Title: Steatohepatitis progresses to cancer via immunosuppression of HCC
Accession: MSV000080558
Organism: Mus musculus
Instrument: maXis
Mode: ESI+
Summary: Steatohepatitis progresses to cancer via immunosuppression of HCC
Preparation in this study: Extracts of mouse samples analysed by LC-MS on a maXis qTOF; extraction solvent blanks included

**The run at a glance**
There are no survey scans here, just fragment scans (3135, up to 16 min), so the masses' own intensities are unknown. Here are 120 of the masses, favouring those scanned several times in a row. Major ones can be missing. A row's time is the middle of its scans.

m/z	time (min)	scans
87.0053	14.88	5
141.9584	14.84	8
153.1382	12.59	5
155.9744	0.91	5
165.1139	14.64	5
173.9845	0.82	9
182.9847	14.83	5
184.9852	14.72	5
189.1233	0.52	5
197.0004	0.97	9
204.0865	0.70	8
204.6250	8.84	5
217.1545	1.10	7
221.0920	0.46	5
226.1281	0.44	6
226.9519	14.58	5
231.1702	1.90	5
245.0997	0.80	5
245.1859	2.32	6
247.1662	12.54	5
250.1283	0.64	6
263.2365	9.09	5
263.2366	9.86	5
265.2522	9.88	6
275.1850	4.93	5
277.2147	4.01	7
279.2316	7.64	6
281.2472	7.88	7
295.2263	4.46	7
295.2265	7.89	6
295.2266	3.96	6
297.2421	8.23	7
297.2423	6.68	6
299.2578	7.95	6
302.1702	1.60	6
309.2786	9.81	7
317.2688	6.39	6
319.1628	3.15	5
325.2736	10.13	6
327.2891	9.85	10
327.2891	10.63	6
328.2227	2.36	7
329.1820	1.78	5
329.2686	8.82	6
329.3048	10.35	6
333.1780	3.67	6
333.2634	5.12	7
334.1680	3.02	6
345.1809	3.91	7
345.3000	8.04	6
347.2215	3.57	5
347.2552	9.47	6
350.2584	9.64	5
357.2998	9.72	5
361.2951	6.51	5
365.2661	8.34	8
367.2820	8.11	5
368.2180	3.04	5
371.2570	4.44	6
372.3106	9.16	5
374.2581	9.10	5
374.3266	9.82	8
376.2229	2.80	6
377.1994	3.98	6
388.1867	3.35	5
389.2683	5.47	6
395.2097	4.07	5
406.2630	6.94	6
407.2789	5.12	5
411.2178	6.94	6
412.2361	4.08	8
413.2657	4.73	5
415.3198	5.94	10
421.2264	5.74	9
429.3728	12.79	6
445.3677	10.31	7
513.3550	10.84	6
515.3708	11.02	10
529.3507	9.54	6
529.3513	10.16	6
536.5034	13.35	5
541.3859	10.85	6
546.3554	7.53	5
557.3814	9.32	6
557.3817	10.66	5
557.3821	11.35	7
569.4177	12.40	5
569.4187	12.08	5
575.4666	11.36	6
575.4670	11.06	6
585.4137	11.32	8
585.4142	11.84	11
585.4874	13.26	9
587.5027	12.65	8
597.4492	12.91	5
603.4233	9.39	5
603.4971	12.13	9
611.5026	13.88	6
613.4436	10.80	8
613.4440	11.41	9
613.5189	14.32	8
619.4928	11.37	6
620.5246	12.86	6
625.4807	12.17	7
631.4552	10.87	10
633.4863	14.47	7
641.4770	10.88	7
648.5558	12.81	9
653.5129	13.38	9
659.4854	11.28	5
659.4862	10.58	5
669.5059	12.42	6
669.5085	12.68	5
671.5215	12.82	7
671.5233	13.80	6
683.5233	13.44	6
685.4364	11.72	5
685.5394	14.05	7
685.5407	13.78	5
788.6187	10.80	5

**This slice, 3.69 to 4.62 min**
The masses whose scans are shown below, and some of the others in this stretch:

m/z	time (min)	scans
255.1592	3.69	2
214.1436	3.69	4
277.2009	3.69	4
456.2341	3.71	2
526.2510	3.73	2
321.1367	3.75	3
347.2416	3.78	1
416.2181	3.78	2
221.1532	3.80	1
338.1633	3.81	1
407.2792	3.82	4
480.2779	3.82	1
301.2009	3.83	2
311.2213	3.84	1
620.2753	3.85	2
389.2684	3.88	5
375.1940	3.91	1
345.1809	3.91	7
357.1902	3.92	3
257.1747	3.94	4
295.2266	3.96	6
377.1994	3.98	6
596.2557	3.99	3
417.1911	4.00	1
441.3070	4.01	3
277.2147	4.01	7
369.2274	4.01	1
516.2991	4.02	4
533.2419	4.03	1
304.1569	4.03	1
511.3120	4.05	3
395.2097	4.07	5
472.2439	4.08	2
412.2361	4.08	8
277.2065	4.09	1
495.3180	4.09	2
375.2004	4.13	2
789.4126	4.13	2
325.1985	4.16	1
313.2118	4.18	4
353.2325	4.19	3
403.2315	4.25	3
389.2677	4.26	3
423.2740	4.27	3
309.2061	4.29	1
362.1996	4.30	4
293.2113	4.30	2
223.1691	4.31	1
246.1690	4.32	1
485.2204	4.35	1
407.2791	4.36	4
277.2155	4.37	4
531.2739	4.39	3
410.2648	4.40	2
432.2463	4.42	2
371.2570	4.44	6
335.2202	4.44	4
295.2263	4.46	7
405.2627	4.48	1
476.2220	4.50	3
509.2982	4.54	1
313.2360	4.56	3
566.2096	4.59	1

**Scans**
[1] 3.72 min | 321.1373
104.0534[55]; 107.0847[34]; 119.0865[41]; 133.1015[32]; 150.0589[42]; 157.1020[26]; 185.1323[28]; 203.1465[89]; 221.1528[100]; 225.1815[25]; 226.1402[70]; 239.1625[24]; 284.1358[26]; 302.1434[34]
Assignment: Fragments with one fitting formula: 157.1020 C12H13+, 133.1015 C10H13+, 119.0865 C9H11+. No confident formula. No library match.

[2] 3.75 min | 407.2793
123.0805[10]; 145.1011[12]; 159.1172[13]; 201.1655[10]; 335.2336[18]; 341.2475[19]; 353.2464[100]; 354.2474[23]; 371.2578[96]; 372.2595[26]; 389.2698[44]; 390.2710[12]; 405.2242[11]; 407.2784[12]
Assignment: Losses from the precursor: H2O to 389.2698, 2 H2O to 371.2578, 3 H2O to 353.2464. Fragments: 389.2698 C24H37O4+, 371.2578 C24H35O3+, 353.2464 C24H33O2+. [M+H]+ of C24H38O5; a weak lead is 3-Dehydrocholic acid, CC(CCC(=O)O)C1CCC2C3C(O)CC4CC(=O)CCC4(C)C3CC(O)C12C or something close to it. Confidence 0.50.
Chance of each structure for C24H38O5 [M+H]+: 3-Dehydrocholic acid, CC(CCC(=O)O)C1CCC2C3C(O)CC4CC(=O)CCC4(C)C3CC(O)C12C, p=24%; something else, p=76%

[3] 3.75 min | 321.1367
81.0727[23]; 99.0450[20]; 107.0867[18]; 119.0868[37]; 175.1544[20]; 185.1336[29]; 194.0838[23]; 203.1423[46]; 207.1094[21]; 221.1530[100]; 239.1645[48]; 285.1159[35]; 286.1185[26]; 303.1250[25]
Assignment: Losses from the precursor: 2 H2O to 285.1159. Fragments with one fitting formula: 99.0450 C5H7O2+. Tentative formulas, best first: C14H25O6S+ 0.24. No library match.

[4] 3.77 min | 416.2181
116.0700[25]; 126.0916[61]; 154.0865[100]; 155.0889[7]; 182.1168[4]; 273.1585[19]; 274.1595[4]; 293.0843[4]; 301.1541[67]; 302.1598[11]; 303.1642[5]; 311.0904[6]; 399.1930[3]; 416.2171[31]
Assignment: Assigned product ions: 301.1541 C17H21N2O3+, 154.0865 C8H12NO2+, 126.0916 C7H12NO+. C22H30N3O5+; most likely C22H29N3O5 as [M+H]+. No structure assigned. Confidence 0.95.

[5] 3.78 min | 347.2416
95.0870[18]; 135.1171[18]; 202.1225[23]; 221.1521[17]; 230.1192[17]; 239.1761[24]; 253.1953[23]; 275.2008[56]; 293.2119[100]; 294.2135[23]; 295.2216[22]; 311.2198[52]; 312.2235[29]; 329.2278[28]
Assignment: Losses from the precursor: 2 H2O to 311.2198. Fragments: 293.2119 C18H29O3+, 275.2008 C18H27O2+, 135.1171 C10H15+. Best ion formula, uncertain: C18H35O6+.

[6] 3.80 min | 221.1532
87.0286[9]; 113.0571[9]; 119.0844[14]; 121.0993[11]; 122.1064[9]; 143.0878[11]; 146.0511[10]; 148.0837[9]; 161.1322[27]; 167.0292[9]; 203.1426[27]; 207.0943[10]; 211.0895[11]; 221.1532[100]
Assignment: Losses from the precursor: H2O to 203.1426, C2H4O2 to 161.1322. Peaks explained: 203.1426 C14H19O+, 161.1322 C12H17+. Ion formula C14H21O2+; adduct and structure open.

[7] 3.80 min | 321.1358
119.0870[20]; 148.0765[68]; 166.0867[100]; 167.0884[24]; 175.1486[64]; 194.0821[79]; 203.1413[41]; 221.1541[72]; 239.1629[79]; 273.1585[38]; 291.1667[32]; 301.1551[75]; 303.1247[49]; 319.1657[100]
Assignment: Losses from the precursor: H2O to 303.1247. No confident formula. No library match.

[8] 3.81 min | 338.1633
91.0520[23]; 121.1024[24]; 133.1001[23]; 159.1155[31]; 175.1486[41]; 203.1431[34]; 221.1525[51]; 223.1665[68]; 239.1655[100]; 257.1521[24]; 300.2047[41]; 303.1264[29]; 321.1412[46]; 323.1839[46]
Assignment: Losses from the precursor: H2O + NH3 to 303.1264. No confident formula. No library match.

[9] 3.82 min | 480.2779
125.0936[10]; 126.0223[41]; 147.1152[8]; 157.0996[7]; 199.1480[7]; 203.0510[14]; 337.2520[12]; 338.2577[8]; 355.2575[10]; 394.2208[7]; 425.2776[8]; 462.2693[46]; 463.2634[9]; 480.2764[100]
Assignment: Fragment formulas: 462.2693 C26H40NO4S+, 394.2208 C25H32NOS+, 337.2520 C24H33O+, 199.1480 C15H19+, 126.0223 C2H8NO3S+. Ion formula C26H42NO5S+; adduct and structure open. Confidence 0.99.

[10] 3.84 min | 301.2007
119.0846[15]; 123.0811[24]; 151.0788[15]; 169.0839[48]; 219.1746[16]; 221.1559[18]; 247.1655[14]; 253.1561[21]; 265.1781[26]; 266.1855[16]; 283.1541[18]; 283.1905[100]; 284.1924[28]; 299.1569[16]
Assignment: Losses from the precursor: H2O to 283.1905. Assigned ions: 283.1905 C16H27O4+, 219.1746 C15H23O+, 123.0811 C8H11O+. Best ion formula, uncertain: C16H29O5+.

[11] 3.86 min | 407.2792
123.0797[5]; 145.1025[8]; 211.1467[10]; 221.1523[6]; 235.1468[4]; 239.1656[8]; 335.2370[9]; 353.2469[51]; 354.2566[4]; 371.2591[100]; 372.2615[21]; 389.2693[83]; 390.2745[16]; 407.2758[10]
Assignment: Fragment formulas: 389.2693 C24H37O4+, 371.2591 C24H35O3+, 353.2469 C24H33O2+, 335.2370 C24H31O+, 239.1656 C14H23O3+, 123.0797 C8H11O+. Ion formula C24H39O5+; adduct and structure open. Confidence 1.00. Likely class: Steroids and steroid derivatives.

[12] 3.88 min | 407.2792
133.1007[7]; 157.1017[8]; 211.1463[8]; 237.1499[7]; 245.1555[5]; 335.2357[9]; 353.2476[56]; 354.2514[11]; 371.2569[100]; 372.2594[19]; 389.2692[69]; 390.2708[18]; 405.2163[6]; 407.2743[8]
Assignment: Peaks explained: 389.2692 C24H37O4+, 371.2569 C24H35O3+, 353.2476 C24H33O2+, 335.2357 C24H31O+. Ion formula C24H39O5+; adduct and structure open. Confidence 1.00.

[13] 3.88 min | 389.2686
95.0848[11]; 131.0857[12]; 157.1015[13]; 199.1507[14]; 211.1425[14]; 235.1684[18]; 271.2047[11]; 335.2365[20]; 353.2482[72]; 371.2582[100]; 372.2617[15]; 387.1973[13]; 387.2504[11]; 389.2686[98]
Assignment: Appears at about the same time as scan 2, and together they fit one molecule, C24H38O5, as [M+H]+ there and [M+H-H2O]+ here. So this ion is probably C24H37O4+.
Chance of each structure: 3,12-Diketocholanic acid, CC(CCC(=O)O)C1CCC2C3CCC4CC(=O)CCC4(C)C3CC(=O)C12C as [M+H]+, p=25%; CC(CCC(=O)O)C1CCC2C3C(O)C(O)C4CC(O)CCC4(C)C3CC(O)C12C as [M+H-2H2O]+, p=7%; 3beta-Hydroxy-11-oxo-5beta-chol-8-en-24-oic Acid, CC(CCC(=O)O)C1CCC2C3=C(C(=O)CC21C)C1(C)CCC(O)CC1CC3 as [M+H]+, p=4%; 3beta,7alpha,12alpha-Trihydroxychol-5-en-24-oic Acid, CC(CCC(=O)O)C1CCC2C3C(O)C=C4CC(O)CCC4(C)C3CC(O)C12C as [M+H-H2O]+, p=4%; something else, p=60%

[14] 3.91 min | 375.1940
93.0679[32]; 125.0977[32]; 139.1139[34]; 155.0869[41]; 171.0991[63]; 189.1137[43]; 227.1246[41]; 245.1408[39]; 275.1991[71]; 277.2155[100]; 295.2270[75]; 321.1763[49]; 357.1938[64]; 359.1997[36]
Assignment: Losses from the precursor: HPO3 to 295.2270. No confident formula. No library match.

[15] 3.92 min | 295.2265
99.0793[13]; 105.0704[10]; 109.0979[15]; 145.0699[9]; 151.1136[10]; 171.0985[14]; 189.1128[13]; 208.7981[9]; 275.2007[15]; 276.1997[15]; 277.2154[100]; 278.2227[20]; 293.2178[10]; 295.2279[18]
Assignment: Peaks explained: 277.2154 C18H29O2+, 105.0704 C8H9+. Ion formula C18H31O3+; adduct and structure open. Confidence 1.00.

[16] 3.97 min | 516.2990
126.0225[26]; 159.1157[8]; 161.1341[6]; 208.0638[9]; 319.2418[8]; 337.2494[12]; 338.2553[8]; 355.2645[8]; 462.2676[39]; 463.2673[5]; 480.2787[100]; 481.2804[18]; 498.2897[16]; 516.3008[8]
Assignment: Fragment formulas: 480.2787 C26H42NO5S+, 462.2676 C26H40NO4S+, 126.0225 C2H8NO3S+. Tentative: taurohyocholic acid (C26H45NO7S, [M+H]+), C1C(O)CCC2(C)C1C(O)C(O)C1C3CCC(C(C)CCC(=O)NCCS(=O)(=O)O)C3(C)CCC12, or a close isomer. Alternative with the same formula: Taurocholic acid (CC(CCC(=O)NCCS(=O)(=O)O)C1CCC2C3C(O)CC4CC(O)CCC4(C)C3CC(O)C12C).

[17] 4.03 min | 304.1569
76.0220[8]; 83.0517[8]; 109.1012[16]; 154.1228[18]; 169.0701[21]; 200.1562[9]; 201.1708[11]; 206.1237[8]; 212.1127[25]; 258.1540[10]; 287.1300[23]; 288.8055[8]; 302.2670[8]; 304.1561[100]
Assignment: Losses from the precursor: NH3 to 287.1300. Fragments with one fitting formula: 154.1228 C9H16NO+, 109.1012 C8H13+. No confident formula. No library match.

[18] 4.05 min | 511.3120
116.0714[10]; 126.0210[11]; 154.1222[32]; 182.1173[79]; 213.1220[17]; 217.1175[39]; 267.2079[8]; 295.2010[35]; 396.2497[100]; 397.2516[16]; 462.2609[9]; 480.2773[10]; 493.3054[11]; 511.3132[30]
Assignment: Assigned ions: 396.2497 C20H34N3O5+, 182.1173 C10H16NO2+. C25H43N4O7+; most likely C25H42N4O7 as [M+H]+. No structure assigned. Confidence 0.91.

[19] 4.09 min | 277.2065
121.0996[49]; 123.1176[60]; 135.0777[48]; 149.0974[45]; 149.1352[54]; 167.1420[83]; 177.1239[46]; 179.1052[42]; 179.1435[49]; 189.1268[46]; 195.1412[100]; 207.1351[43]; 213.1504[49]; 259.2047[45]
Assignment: No confident formula. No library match.

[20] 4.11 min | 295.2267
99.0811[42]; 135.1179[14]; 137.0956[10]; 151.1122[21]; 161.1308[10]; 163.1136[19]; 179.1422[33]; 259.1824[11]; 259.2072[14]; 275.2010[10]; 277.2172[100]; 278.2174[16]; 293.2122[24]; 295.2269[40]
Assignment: Fragment formulas: 277.2172 C18H29O2+, 99.0811 C6H11O+. Ion formula C18H31O3+; adduct and structure open. Confidence 1.00.

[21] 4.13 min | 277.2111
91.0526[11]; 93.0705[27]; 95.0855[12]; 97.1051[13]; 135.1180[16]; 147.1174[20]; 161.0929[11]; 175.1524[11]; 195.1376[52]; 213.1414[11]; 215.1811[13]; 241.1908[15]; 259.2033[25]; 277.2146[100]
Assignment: Losses from the precursor: 2 H2O to 241.1908. Tentative formulas, best first: C13H29N2O4+ 0.49. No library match.

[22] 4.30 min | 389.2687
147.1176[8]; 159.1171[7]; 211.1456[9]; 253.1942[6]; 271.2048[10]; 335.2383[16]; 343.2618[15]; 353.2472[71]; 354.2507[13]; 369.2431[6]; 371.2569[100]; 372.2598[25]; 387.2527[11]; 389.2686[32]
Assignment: Fragments: 371.2569 C24H35O3+, 353.2472 C24H33O2+, 335.2383 C24H31O+. Ion formula C24H37O4+; adduct and structure open. Confidence 1.00. Likely class: Steroids and steroid derivatives.

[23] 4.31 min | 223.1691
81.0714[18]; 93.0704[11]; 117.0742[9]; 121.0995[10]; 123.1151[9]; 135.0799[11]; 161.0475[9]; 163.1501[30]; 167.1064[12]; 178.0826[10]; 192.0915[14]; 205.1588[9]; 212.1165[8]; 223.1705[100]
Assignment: Losses from the precursor: H2O to 205.1588, C4H8 to 167.1064. Fragments: 167.1064 C10H15O2+, 135.0799 C9H11O+, 93.0704 C7H9+. Ion formula C14H23O2+; adduct and structure open.

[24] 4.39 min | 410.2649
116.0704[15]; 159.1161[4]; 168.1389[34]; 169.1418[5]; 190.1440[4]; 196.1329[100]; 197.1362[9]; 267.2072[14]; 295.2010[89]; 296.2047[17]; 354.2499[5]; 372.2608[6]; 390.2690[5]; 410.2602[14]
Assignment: C21H36N3O5+; most likely C21H35N3O5 as [M+H]+. No structure assigned. Confidence 0.97.

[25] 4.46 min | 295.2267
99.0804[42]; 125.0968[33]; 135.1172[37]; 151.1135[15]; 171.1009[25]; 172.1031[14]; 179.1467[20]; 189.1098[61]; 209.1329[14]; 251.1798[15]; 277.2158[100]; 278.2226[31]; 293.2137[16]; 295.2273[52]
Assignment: Fragments: 277.2158 C18H29O2+, 135.1172 C10H15+, 125.0968 C8H13O+, 99.0804 C6H11O+. Ion formula C18H31O3+; adduct and structure open. Confidence 1.00.

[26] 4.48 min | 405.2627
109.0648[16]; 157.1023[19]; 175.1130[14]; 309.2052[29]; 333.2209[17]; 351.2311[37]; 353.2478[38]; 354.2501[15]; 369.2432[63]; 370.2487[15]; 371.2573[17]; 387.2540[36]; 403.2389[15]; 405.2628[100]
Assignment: Assigned ions: 369.2432 C24H33O3+, 351.2311 C24H31O2+. Ion formula C24H37O5+; adduct and structure open. Confidence 1.00.
Chance of each structure for C24H36O5 [M+H]+: 2beta,3beta-Dihydroxy-6-oxo-5alpha-chol-7-en-24-oic acid, CC(CCC(=O)O)C1CCC2C3=CC(=O)C4CC(O)C(O)CC4(C)C3CCC21C, p=14%; 3alpha,12alpha-Dihydroxy-6-oxo-5beta-chol-7-en-24-oic Acid, CC(CCC(=O)O)C1CCC2C3=CC(=O)C4CC(O)CCC4(C)C3CC(O)C21C, p=7%; 6,7-diketolithocholic acid, CC(CCC(=O)O)C1CCC2C3C(=O)C(=O)C4CC(O)CCC4(C)C3CCC12C, p=5%; something else, p=74%

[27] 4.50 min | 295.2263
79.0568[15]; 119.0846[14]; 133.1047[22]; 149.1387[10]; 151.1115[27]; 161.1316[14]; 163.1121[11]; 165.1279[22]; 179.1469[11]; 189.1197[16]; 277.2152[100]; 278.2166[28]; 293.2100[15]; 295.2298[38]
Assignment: Assigned product ions: 277.2152 C18H29O2+, 165.1279 C11H17O+, 163.1121 C11H15O+, 151.1115 C10H15O+. Ion formula C18H31O3+; adduct and structure open. Confidence 1.00.

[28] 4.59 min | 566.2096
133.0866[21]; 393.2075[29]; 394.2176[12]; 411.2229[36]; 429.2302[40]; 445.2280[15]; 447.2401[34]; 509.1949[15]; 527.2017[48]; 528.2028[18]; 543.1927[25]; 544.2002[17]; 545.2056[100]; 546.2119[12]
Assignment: Fragments with one fitting formula: 133.0866 C6H13O3+. No confident formula. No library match.

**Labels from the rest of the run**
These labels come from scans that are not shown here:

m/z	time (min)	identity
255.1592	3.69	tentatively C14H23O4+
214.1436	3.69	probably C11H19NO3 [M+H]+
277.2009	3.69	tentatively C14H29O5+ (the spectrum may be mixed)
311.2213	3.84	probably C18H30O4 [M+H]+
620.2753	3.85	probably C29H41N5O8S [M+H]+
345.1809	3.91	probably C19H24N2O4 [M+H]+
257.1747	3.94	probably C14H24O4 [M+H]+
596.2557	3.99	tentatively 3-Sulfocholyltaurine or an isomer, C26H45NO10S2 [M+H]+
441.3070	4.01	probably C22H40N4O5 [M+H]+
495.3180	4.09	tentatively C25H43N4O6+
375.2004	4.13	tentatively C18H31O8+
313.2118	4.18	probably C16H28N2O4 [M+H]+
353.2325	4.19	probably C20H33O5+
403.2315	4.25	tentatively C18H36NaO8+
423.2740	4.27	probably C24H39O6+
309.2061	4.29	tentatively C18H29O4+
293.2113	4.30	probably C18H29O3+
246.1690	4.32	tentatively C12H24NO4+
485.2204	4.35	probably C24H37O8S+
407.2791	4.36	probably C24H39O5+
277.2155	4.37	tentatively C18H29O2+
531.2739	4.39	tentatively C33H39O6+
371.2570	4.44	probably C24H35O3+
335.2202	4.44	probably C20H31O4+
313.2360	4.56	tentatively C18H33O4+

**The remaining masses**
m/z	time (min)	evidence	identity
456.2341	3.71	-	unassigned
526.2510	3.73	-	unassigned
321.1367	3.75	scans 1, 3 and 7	unassigned
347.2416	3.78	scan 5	tentatively C18H35O6+
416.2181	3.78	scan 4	probably C22H29N3O5 [M+H]+
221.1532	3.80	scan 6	probably C14H21O2+
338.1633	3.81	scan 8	unassigned
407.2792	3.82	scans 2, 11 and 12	tentatively 3-Dehydrocholic acid or an isomer, C24H38O5 [M+H]+
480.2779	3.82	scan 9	C26H42NO5S+
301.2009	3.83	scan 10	tentatively C16H29O5+
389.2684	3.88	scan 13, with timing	probably [M+H-H2O]+ of the molecule that gives 407.2792 (tentatively 3-Dehydrocholic acid or an isomer)
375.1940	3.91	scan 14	unassigned
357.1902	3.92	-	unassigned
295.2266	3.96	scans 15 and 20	C18H31O3+
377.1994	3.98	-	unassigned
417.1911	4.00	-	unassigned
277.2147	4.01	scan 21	unassigned
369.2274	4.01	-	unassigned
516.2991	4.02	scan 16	tentatively taurohyocholic acid or an isomer, C26H45NO7S [M+H]+
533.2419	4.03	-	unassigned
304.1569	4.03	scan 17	unassigned
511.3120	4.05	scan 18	probably C25H42N4O7 [M+H]+
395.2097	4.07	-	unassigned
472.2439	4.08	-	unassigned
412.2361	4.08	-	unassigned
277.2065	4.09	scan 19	unassigned
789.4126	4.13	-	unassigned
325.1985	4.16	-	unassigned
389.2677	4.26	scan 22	C24H37O4+
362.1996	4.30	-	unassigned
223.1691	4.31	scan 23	probably C14H23O2+
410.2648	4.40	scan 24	probably C21H35N3O5 [M+H]+
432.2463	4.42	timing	probably [M+Na]+ of the molecule that gives 410.2648 (C21H35N3O5)
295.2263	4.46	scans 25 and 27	C18H31O3+
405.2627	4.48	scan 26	C24H37O5+
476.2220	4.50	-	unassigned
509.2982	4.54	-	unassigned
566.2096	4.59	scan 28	unassigned

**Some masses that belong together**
- At 3.82 min, 2 masses probably come from one molecule, tentatively 3-Dehydrocholic acid or an isomer (C24H38O5): 407.2792 [M+H]+ and 389.2684 [M+H-H2O]+.
- At 4.40 min, 2 masses probably come from one molecule, C21H35N3O5: 410.2648 [M+H]+ and 432.2463 [M+Na]+.